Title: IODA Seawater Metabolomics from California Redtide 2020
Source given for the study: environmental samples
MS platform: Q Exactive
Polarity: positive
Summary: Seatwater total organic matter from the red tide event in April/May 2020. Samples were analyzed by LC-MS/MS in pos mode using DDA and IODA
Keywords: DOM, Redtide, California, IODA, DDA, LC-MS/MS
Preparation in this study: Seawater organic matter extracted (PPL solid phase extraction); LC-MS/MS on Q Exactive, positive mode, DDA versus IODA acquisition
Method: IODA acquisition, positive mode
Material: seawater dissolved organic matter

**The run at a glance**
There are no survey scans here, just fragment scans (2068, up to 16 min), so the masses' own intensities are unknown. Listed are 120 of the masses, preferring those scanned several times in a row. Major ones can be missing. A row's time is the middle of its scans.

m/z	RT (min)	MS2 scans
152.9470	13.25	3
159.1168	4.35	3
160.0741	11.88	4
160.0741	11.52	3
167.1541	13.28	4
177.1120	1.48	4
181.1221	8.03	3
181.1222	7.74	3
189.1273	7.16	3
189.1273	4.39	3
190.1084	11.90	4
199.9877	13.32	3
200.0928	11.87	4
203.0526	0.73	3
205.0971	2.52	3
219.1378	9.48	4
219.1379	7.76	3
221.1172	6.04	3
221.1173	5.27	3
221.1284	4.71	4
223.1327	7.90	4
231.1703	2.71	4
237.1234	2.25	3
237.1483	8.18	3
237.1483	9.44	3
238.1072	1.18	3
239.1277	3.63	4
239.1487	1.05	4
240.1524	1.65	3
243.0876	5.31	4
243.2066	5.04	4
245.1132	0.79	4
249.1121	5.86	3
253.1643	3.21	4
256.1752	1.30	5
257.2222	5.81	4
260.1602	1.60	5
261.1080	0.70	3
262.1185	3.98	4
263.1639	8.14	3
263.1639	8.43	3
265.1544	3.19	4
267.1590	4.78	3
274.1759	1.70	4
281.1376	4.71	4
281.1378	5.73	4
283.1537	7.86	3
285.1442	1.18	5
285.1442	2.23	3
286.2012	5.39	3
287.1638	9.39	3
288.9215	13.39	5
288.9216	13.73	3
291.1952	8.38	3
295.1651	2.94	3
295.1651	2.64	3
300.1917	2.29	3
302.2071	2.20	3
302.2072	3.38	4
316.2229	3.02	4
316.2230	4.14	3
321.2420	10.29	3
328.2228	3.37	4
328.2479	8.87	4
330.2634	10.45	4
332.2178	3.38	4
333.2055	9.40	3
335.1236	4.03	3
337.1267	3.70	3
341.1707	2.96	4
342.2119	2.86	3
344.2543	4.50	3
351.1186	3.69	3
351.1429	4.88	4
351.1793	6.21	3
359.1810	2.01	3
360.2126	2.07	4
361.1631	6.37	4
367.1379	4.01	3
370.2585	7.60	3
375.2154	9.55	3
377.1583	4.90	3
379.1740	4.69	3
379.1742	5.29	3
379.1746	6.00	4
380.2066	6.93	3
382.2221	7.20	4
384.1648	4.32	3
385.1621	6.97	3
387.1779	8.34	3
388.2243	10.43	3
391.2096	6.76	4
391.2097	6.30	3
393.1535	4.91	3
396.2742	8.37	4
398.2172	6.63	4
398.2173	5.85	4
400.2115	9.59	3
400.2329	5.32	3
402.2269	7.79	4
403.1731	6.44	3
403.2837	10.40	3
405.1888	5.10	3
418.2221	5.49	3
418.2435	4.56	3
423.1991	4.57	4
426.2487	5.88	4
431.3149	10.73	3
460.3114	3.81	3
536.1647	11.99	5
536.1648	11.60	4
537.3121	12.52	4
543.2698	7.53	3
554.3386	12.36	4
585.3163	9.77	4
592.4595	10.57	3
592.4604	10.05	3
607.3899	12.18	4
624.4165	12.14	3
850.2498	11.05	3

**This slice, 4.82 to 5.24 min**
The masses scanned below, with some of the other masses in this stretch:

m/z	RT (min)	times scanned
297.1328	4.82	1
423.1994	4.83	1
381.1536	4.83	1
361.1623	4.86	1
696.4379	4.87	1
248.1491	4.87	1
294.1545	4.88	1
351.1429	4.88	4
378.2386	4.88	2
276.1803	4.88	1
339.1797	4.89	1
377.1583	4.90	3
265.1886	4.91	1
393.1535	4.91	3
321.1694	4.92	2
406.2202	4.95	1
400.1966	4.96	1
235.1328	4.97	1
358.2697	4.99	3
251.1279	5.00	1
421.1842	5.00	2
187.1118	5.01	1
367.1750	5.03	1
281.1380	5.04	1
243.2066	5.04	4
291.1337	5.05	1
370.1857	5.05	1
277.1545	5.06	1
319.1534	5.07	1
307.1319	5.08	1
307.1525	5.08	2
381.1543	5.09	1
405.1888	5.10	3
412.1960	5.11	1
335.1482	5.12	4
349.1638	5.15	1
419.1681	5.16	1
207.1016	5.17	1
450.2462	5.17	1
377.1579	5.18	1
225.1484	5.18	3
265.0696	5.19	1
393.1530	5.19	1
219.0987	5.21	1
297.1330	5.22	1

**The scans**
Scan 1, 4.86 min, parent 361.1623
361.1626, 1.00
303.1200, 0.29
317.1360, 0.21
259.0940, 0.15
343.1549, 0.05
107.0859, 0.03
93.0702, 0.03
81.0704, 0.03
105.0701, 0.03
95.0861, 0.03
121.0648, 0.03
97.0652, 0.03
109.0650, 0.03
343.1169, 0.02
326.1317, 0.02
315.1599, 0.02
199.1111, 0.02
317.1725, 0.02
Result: Likely formula C18H26O6 ([M+Na]+, ion C18H26NaO6+). Another ion of the same compound would help confirm this. Confidence 0.71.
Peak formulas, by exact mass:
361.1626 C18H26NaO6+ precursor
317.1725 C17H26NaO4+ (loss of CO2)
317.1360 C16H22NaO5+ (loss of C2H4O)
303.1200 C15H20NaO5+ (loss of C3H6O)
259.0940 C13H16NaO4+
199.1111 C14H15O+
121.0648 C8H9O+
109.0650 C7H9O+
107.0859 C8H11+
105.0701 C8H9+
97.0652 C6H9O+
95.0861 C7H11+
93.0702 C7H9+
81.0704 C6H9+

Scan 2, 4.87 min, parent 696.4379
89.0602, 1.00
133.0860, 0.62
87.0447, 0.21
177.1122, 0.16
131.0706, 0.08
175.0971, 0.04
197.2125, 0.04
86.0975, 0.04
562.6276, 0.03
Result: Likely HO-PEG15-OH, OCCOCCOCCOCCOCCOCCOCCOCCOCCOCCOCCOCCOCCOCCOCCO (C30H62O16, [M+NH4]+). Confidence 0.89.
Peak formulas, by exact mass:
177.1122 C8H17O4+ (*CCOCCOCCOCCO)
131.0706 C6H11O3+
89.0602 C4H9O2+ (*CCOCCO)
87.0447 C4H7O2+
Ranked candidates for C30H62O16 [M+NH4]+:
0.89 HO-PEG15-OH, OCCOCCOCCOCCOCCOCCOCCOCCOCCOCCOCCOCCOCCOCCOCCO
0.11 none of these

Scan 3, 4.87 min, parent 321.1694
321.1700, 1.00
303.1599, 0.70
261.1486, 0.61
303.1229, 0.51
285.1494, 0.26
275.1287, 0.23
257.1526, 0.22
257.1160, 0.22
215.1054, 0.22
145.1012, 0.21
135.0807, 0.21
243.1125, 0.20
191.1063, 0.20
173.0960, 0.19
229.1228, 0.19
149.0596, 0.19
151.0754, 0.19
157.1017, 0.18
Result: Ion formula C18H25O5+; adduct and structure open. Confidence 0.95.
Peak formulas, by exact mass:
321.1700 C18H25O5+ precursor
303.1599 C18H23O4+ (loss of H2O)
285.1494 C18H21O3+ (loss of 2 H2O)
275.1287 C16H19O4+ (loss of C2H6O)
261.1486 C16H21O3+ (loss of C2H4O2)
229.1228 C15H17O2+ (loss of C3H8O3)
191.1063 C12H15O2+
173.0960 C12H13O+
157.1017 C12H13+
151.0754 C9H11O2+
149.0596 C9H9O2+

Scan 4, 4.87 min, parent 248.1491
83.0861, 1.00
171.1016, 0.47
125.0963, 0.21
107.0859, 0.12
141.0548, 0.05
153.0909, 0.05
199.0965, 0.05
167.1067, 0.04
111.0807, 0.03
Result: Likely formula C11H18O5 ([M+NH4]+, ion C11H22NO5+). Confidence 0.91.
Peak formulas, by exact mass:
199.0965 C10H15O4+
171.1016 C9H15O3+ (loss of C2H7NO2)
167.1067 C10H15O2+
153.0909 C9H13O2+
125.0963 C8H13O+
107.0859 C8H11+
83.0861 C6H11+

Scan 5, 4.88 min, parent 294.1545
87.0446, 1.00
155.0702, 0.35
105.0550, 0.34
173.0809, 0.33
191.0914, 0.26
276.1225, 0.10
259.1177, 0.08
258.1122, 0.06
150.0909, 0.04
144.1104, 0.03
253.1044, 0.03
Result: [M+NH4]+ of C12H20O7; best candidate, uncertain: 3R-[3R-(3R-Hydroxybutyryloxy)-butyryloxy)buteric acid, CC(O)CC(=O)OC(C)CC(=O)OC(C)CC(=O)O. Confidence 0.69. Likely class: Carboxylic acids and derivatives.
Peak formulas, by exact mass:
259.1177 C12H19O6+ (loss of H2O + NH3)
191.0914 C8H15O5+
173.0809 C8H13O4+
155.0702 C8H11O3+
150.0909 C9H12NO+
105.0550 C4H9O3+
87.0446 C4H7O2+
Ranked candidates for C12H20O7 [M+NH4]+:
0.69 3R-[3R-(3R-Hydroxybutyryloxy)-butyryloxy)buteric acid, CC(O)CC(=O)OC(C)CC(=O)OC(C)CC(=O)O
0.31 none of these

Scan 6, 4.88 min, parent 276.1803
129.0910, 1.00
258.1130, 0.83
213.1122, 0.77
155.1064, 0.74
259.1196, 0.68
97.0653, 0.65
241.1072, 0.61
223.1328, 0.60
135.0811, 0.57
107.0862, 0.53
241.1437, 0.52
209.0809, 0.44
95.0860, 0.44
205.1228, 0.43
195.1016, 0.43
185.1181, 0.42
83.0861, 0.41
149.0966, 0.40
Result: Tentative composition C13H26NO5+. Confidence 0.69.
Peak formulas, by exact mass:
241.1437 C13H21O4+ (loss of H2O + NH3)
223.1328 C13H19O3+ (loss of 2 H2O + NH3)
213.1122 C11H17O4+
205.1228 C13H17O2+
195.1016 C11H15O3+
185.1181 C10H17O3+ (loss of C3H9NO2)
155.1064 C9H15O2+
149.0966 C10H13O+
129.0910 C7H13O2+
107.0862 C8H11+
97.0653 C6H9O+
95.0860 C7H11+
83.0861 C6H11+

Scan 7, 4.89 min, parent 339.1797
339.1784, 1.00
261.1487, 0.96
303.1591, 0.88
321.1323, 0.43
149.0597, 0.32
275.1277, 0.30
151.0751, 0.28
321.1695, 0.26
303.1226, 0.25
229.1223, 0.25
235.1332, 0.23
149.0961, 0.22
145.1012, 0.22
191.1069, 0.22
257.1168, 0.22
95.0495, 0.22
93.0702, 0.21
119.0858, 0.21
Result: Comes out with scan 1, and the two masses fit one molecule, C18H26O6, as [M+Na]+ there and [M+H]+ here. Going by this scan only: Neutral losses: H2O to 321.1695, 2 H2O to 303.1591. Fragments with one fitting formula: 149.0961 C10H13O+, 119.0858 C9H11+, 95.0495 C6H7O+, 93.0702 C7H9+.

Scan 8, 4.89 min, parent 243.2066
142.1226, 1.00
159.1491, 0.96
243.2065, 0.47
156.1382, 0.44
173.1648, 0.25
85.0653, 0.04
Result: Likely formula C13H26N2O2 ([M+H]+, ion C13H27N2O2+). Confidence 0.98.
Peak formulas, by exact mass:
243.2065 C13H27N2O2+ precursor
173.1648 C9H21N2O+ (loss of C4H6O)
159.1491 C8H19N2O+ (loss of C5H8O)
156.1382 C9H18NO+ (loss of C4H9NO)
142.1226 C8H16NO+
Ranked candidates for C13H26N2O2 [M+H]+:
0.28 N-[4-(butanoylamino)butyl]-3-methylbutanamide, CCCC(=O)NCCCCNC(=O)CC(C)C
0.03 CCCCC(=O)NCCCCNC(=O)CCC (in silico)
0.69 none of these

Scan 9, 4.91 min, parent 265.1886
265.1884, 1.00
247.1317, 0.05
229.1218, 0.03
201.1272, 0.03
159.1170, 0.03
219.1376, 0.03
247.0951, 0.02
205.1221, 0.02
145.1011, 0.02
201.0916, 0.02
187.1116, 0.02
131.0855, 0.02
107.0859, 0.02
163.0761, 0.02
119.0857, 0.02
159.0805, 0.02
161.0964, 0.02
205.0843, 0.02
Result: Ion formula C13H26N2NaO2+; adduct and structure open. Another ion of the same compound would help confirm this.

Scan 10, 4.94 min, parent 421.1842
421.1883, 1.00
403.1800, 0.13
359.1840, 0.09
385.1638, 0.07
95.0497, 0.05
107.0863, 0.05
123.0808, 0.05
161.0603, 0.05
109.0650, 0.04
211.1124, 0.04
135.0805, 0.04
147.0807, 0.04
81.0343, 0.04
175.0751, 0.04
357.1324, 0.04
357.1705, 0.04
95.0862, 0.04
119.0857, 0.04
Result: Neutral losses: 2 H2O to 385.1638. Fragments with one fitting formula: 123.0808 C8H11O+, 119.0857 C9H11+, 109.0650 C7H9O+, 95.0862 C7H11+, 95.0497 C6H7O+.

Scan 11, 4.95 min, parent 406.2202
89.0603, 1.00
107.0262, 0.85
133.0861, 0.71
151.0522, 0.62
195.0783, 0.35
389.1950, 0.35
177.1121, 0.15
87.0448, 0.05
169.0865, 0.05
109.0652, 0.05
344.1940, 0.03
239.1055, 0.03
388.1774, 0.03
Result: [M+NH4]+ of C16H33ClO8; best candidate, uncertain: OCCOCCOCCOCCOCCOCCOCCOCCCl. Confidence 0.67. Likely class: Organooxygen compounds.
Peak formulas, by exact mass:
389.1950 C16H34ClO8+ (loss of NH3)
195.0783 C8H16ClO3+
177.1121 C8H17O4+
169.0865 C9H13O3+
151.0522 C6H12ClO2+
109.0652 C7H9O+
107.0262 C4H8ClO+
89.0603 C4H9O2+
87.0448 C4H7O2+
Ranked candidates for C16H33ClO8 [M+NH4]+:
0.67 OCCOCCOCCOCCOCCOCCOCCOCCCl
0.33 none of these

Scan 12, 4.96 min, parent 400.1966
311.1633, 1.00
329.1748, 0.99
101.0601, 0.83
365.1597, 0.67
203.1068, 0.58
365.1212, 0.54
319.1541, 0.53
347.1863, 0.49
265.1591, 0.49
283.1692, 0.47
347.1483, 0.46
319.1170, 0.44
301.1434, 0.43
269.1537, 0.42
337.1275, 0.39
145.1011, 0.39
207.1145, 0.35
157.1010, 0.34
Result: Tentative composition C19H30NO8+. Confidence 0.60.
Peak formulas, by exact mass:
365.1597 C19H25O7+ (loss of H2O + NH3)
347.1483 C19H23O6+ (loss of 2 H2O + NH3)
337.1275 C17H21O7+
319.1541 C18H23O5+
319.1170 C17H19O6+
301.1434 C18H21O4+
269.1537 C18H21O2+
203.1068 C13H15O2+
157.1010 C12H13+
101.0601 C5H9O2+

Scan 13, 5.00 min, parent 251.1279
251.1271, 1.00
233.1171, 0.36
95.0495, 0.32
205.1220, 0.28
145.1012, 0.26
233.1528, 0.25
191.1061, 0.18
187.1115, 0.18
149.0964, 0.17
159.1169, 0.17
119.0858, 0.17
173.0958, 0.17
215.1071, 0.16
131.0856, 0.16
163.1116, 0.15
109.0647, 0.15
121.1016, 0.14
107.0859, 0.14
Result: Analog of parthenolide (C=C1C(=O)OC2C1CCC(C)=CCCC1(C)OC21); mass difference +1.9793, +O -CH2. (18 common, 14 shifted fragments) That gives C14H18O4 ([M+H]+). The formula is firmer than the structure.
Peak formulas, by exact mass:
251.1271 C14H19O4+ precursor
233.1171 C14H17O3+ (loss of H2O)
215.1071 C14H15O2+ (loss of 2 H2O)
205.1220 C13H17O2+ (loss of CH2O2)
191.1061 C12H15O2+ (loss of C2H4O2)
187.1115 C13H15O+ (loss of CH2O2 + H2O)
173.0958 C12H13O+ (loss of C2H6O3)
163.1116 C11H15O+ (loss of C3H4O3)
159.1169 C12H15+ (loss of C2H4O4)
149.0964 C10H13O+
119.0858 C9H11+
109.0647 C7H9O+
107.0859 C8H11+
95.0495 C6H7O+

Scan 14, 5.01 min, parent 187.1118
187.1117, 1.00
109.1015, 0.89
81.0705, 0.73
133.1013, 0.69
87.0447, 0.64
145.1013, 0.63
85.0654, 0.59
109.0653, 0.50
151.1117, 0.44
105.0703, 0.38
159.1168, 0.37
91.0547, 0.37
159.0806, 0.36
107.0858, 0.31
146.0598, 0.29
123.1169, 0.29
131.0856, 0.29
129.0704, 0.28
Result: Tentative composition C13H15O+. Confidence 0.62.
Peak formulas, by exact mass:
187.1117 C13H15O+ precursor
159.1168 C12H15+ (loss of CO)
159.0806 C11H11O+ (loss of C2H4)
129.0704 C10H9+ (loss of C3H6O)
109.0653 C7H9O+ (loss of C6H6)
107.0858 C8H11+ (loss of C5H4O)
105.0703 C8H9+ (loss of C5H6O)
91.0547 C7H7+ (loss of C6H8O)
85.0654 C5H9O+
81.0705 C6H9+

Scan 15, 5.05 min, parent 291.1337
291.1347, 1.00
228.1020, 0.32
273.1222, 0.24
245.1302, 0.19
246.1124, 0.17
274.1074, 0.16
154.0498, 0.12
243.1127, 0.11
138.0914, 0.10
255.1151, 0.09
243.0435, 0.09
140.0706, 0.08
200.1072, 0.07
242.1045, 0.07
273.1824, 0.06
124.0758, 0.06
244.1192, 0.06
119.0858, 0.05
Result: Likely formula C15H18N2O4 ([M+H]+, ion C15H19N2O4+). Confidence 0.77.
Peak formulas, by exact mass:
291.1347 C15H19N2O4+ precursor
274.1074 C15H16NO4+ (loss of NH3)
246.1124 C14H16NO3+ (loss of CH3NO)
243.1127 C14H15N2O2+ (loss of CH4O2)
242.1045 C14H14N2O2+•
228.1020 C14H14NO2+ (loss of CH5NO2)
200.1072 C13H14NO+ (loss of C2H5NO3)
154.0498 C7H8NO3+
140.0706 C7H10NO2+
138.0914 C8H12NO+
124.0758 C7H10NO+
119.0858 C9H11+

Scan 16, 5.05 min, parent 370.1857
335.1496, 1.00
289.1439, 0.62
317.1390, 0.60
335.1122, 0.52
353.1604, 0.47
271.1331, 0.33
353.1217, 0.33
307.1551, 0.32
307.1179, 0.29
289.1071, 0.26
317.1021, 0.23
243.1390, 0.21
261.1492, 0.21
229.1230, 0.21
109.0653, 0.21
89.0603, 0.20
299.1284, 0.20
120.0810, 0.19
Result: Likely formula C18H24O7 ([M+NH4]+, ion C18H28NO7+). Confidence 0.93.
Peak formulas, by exact mass:
353.1604 C18H25O7+ (loss of NH3)
335.1496 C18H23O6+ (loss of H2O + NH3)
317.1390 C18H21O5+ (loss of 2 H2O + NH3)
307.1551 C17H23O5+ (loss of CH5NO2)
307.1179 C16H19O6+
299.1284 C18H19O4+
289.1439 C17H21O4+
289.1071 C16H17O5+
271.1331 C17H19O3+
261.1492 C16H21O3+
243.1390 C16H19O2+
229.1230 C15H17O2+
109.0653 C7H9O+
89.0603 C4H9O2+

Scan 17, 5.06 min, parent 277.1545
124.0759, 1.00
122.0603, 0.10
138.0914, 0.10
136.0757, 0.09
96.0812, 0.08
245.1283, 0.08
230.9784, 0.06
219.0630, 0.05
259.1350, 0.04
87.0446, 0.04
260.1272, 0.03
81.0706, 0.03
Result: Ion formula C15H21N2O3+; adduct and structure open. Confidence 0.98.
Peak formulas, by exact mass:
245.1283 C14H17N2O2+ (loss of CH4O)
138.0914 C8H12NO+
136.0757 C8H10NO+
124.0759 C7H10NO+
122.0603 C7H8NO+
96.0812 C6H10N+

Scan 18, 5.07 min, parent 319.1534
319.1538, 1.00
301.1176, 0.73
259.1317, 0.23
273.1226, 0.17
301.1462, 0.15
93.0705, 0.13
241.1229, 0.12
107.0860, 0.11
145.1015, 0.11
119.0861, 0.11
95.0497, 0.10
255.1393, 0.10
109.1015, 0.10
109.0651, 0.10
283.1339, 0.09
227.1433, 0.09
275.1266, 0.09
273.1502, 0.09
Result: Likely formula C18H22O5 ([M+H]+, ion C18H23O5+). Confidence 0.79.
Peak formulas, by exact mass:
319.1538 C18H23O5+ precursor
283.1339 C18H19O3+ (loss of 2 H2O)
255.1393 C17H19O2+ (loss of CH2O2 + H2O)
241.1229 C16H17O2+ (loss of C2H6O3)
227.1433 C16H19O+ (loss of C2H4O4)
119.0861 C9H11+
109.1015 C8H13+
109.0651 C7H9O+
107.0860 C8H11+
95.0497 C6H7O+
93.0705 C7H9+
Ranked candidates for C18H22O5 [M+H]+:
0.17 Laurycolactone A, CC1=CC(=O)C2(C)C1CC(=O)C1(C)C3C(=O)OC(C3C)C(O)C21
0.83 none of these

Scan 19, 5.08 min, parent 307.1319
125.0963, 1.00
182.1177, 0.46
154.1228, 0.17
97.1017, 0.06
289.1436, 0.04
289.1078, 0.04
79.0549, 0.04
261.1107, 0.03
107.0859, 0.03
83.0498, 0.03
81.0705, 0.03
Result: Likely formula C12H22N2O5S ([M+H]+, ion C12H23N2O5S+). Confidence 0.95.
Peak formulas, by exact mass:
182.1177 C10H16NO2+
154.1228 C9H16NO+
125.0963 C8H13O+
97.1017 C7H13+
Ranked candidates for C12H22N2O5S [M+H]+:
0.18 CCCCCC=CC(=O)NCC(=O)NCCS(=O)(=O)O (in silico)
0.82 none of these

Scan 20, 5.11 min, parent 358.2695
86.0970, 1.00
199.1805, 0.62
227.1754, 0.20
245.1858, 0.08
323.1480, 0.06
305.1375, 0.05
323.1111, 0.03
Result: Likely formula C18H35N3O4 ([M+H]+, ion C18H36N3O4+). Confidence 0.99.
Peak formulas, by exact mass:
245.1858 C12H25N2O3+
227.1754 C12H23N2O2+
199.1805 C11H23N2O+
86.0970 C5H12N+

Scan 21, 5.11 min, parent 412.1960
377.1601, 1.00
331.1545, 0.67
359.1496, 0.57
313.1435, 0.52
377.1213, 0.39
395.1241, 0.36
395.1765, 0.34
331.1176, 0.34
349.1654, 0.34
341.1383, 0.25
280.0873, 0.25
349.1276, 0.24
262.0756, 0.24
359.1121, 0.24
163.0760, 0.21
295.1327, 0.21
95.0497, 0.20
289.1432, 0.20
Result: Likely formula C20H26O8 ([M+NH4]+, ion C20H30NO8+). Confidence 0.93.
Peak formulas, by exact mass:
377.1601 C20H25O7+ (loss of H2O + NH3)
359.1496 C20H23O6+ (loss of 2 H2O + NH3)
349.1654 C19H25O6+ (loss of CH5NO2)
349.1276 C18H21O7+
341.1383 C20H21O5+
331.1545 C19H23O5+
331.1176 C18H19O6+
313.1435 C19H21O4+
295.1327 C19H19O3+
289.1432 C17H21O4+
163.0760 C10H11O2+
95.0497 C6H7O+

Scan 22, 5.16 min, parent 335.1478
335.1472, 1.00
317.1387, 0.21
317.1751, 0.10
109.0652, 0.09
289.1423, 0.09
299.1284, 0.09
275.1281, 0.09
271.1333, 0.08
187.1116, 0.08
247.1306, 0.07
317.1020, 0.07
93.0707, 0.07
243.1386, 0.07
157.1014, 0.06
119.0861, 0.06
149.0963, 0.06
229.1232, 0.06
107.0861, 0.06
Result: Neutral losses: H2O to 317.1387, 2 H2O to 299.1284, CH2O2 to 289.1423, C2H4O2 to 275.1281. Fragments with one fitting formula: 157.1014 C12H13+, 149.0963 C10H13O+, 119.0861 C9H11+, 109.0652 C7H9O+, 107.0861 C8H11+.

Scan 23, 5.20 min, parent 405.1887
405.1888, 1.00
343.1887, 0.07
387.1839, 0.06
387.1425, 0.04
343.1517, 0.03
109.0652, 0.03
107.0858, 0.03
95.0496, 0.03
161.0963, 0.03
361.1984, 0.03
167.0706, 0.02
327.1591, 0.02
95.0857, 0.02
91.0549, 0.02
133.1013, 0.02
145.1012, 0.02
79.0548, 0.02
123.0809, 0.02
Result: Fragments with one fitting formula: 123.0809 C8H11O+, 109.0652 C7H9O+, 107.0858 C8H11+, 95.0857 C7H11+, 95.0496 C6H7O+, 91.0549 C7H7+, 79.0548 C6H7+.

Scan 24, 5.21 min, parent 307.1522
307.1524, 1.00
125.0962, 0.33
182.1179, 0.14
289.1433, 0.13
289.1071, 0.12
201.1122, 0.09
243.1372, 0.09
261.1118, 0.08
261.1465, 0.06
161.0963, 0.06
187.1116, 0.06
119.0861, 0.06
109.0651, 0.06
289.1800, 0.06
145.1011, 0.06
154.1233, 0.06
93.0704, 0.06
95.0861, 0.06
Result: Neutral losses: H2O to 289.1433, CH2O2 to 261.1465, C2H6O to 261.1118, CH2O2 + H2O to 243.1372. Fragments with one fitting formula: 154.1233 C9H16NO+, 125.0962 C8H13O+, 119.0861 C9H11+, 109.0651 C7H9O+, 95.0861 C7H11+, 93.0704 C7H9+.

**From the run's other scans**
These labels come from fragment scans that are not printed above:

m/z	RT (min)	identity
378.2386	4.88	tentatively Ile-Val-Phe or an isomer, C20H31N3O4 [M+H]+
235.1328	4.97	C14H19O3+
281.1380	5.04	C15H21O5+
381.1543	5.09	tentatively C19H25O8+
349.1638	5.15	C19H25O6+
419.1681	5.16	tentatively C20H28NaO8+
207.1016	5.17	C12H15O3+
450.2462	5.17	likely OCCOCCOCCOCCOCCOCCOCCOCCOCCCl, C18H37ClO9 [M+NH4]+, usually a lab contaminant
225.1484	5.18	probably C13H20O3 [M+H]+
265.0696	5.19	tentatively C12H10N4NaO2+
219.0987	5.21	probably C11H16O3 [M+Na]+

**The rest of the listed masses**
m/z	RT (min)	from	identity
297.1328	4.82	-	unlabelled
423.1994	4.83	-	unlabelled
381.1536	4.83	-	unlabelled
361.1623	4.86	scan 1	probably C18H26O6 [M+Na]+
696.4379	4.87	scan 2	likely HO-PEG15-OH, C30H62O16 [M+NH4]+, usually a lab contaminant
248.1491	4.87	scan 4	probably C11H18O5 [M+NH4]+
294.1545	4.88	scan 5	tentatively 3R-[3R-(3R-Hydroxybutyryloxy)-butyryloxy)buteric acid, C12H20O7 [M+NH4]+
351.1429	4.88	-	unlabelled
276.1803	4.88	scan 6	tentatively C13H26NO5+
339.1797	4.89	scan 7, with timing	probably [M+H]+ of the molecule that gives 361.1623 (C18H26O6)
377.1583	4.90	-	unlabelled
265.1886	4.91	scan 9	probably C13H26N2NaO2+
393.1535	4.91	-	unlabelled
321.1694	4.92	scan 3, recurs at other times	C18H25O5+ (perhaps background, or a peak's tail)
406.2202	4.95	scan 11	tentatively OCCOCCOCCOCCOCCOCCOCCOCCCl, C16H33ClO8 [M+NH4]+, usually a lab contaminant
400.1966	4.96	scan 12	tentatively C19H30NO8+
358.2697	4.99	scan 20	probably C18H35N3O4 [M+H]+
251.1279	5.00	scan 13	probably C14H18O4 [M+H]+
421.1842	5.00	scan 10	unlabelled
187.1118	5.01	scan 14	tentatively C13H15O+
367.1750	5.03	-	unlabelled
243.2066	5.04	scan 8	probably C13H26N2O2 [M+H]+
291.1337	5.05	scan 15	probably C15H18N2O4 [M+H]+
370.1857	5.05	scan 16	probably C18H24O7 [M+NH4]+
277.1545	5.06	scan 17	C15H21N2O3+
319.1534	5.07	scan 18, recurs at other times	probably C18H22O5 [M+H]+ (perhaps background, or a peak's tail)
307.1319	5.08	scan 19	probably C12H22N2O5S [M+H]+
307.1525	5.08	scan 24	unlabelled
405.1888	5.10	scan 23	unlabelled
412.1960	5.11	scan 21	probably C20H26O8 [M+NH4]+
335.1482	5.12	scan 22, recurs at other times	unlabelled (perhaps background, or a peak's tail)
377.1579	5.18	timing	probably [M+H-H2O]+ of the molecule that gives 412.1960 (C20H26O8)
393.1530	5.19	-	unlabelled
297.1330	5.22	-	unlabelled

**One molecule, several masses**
- At 4.86 min, 2 masses probably come from one molecule, C18H26O6: 361.1623 [M+Na]+ and 339.1797 [M+H]+.
- At 5.11 min, 2 masses probably come from one molecule, C20H26O8: 412.1960 [M+NH4]+ and 377.1579 [M+H-H2O]+.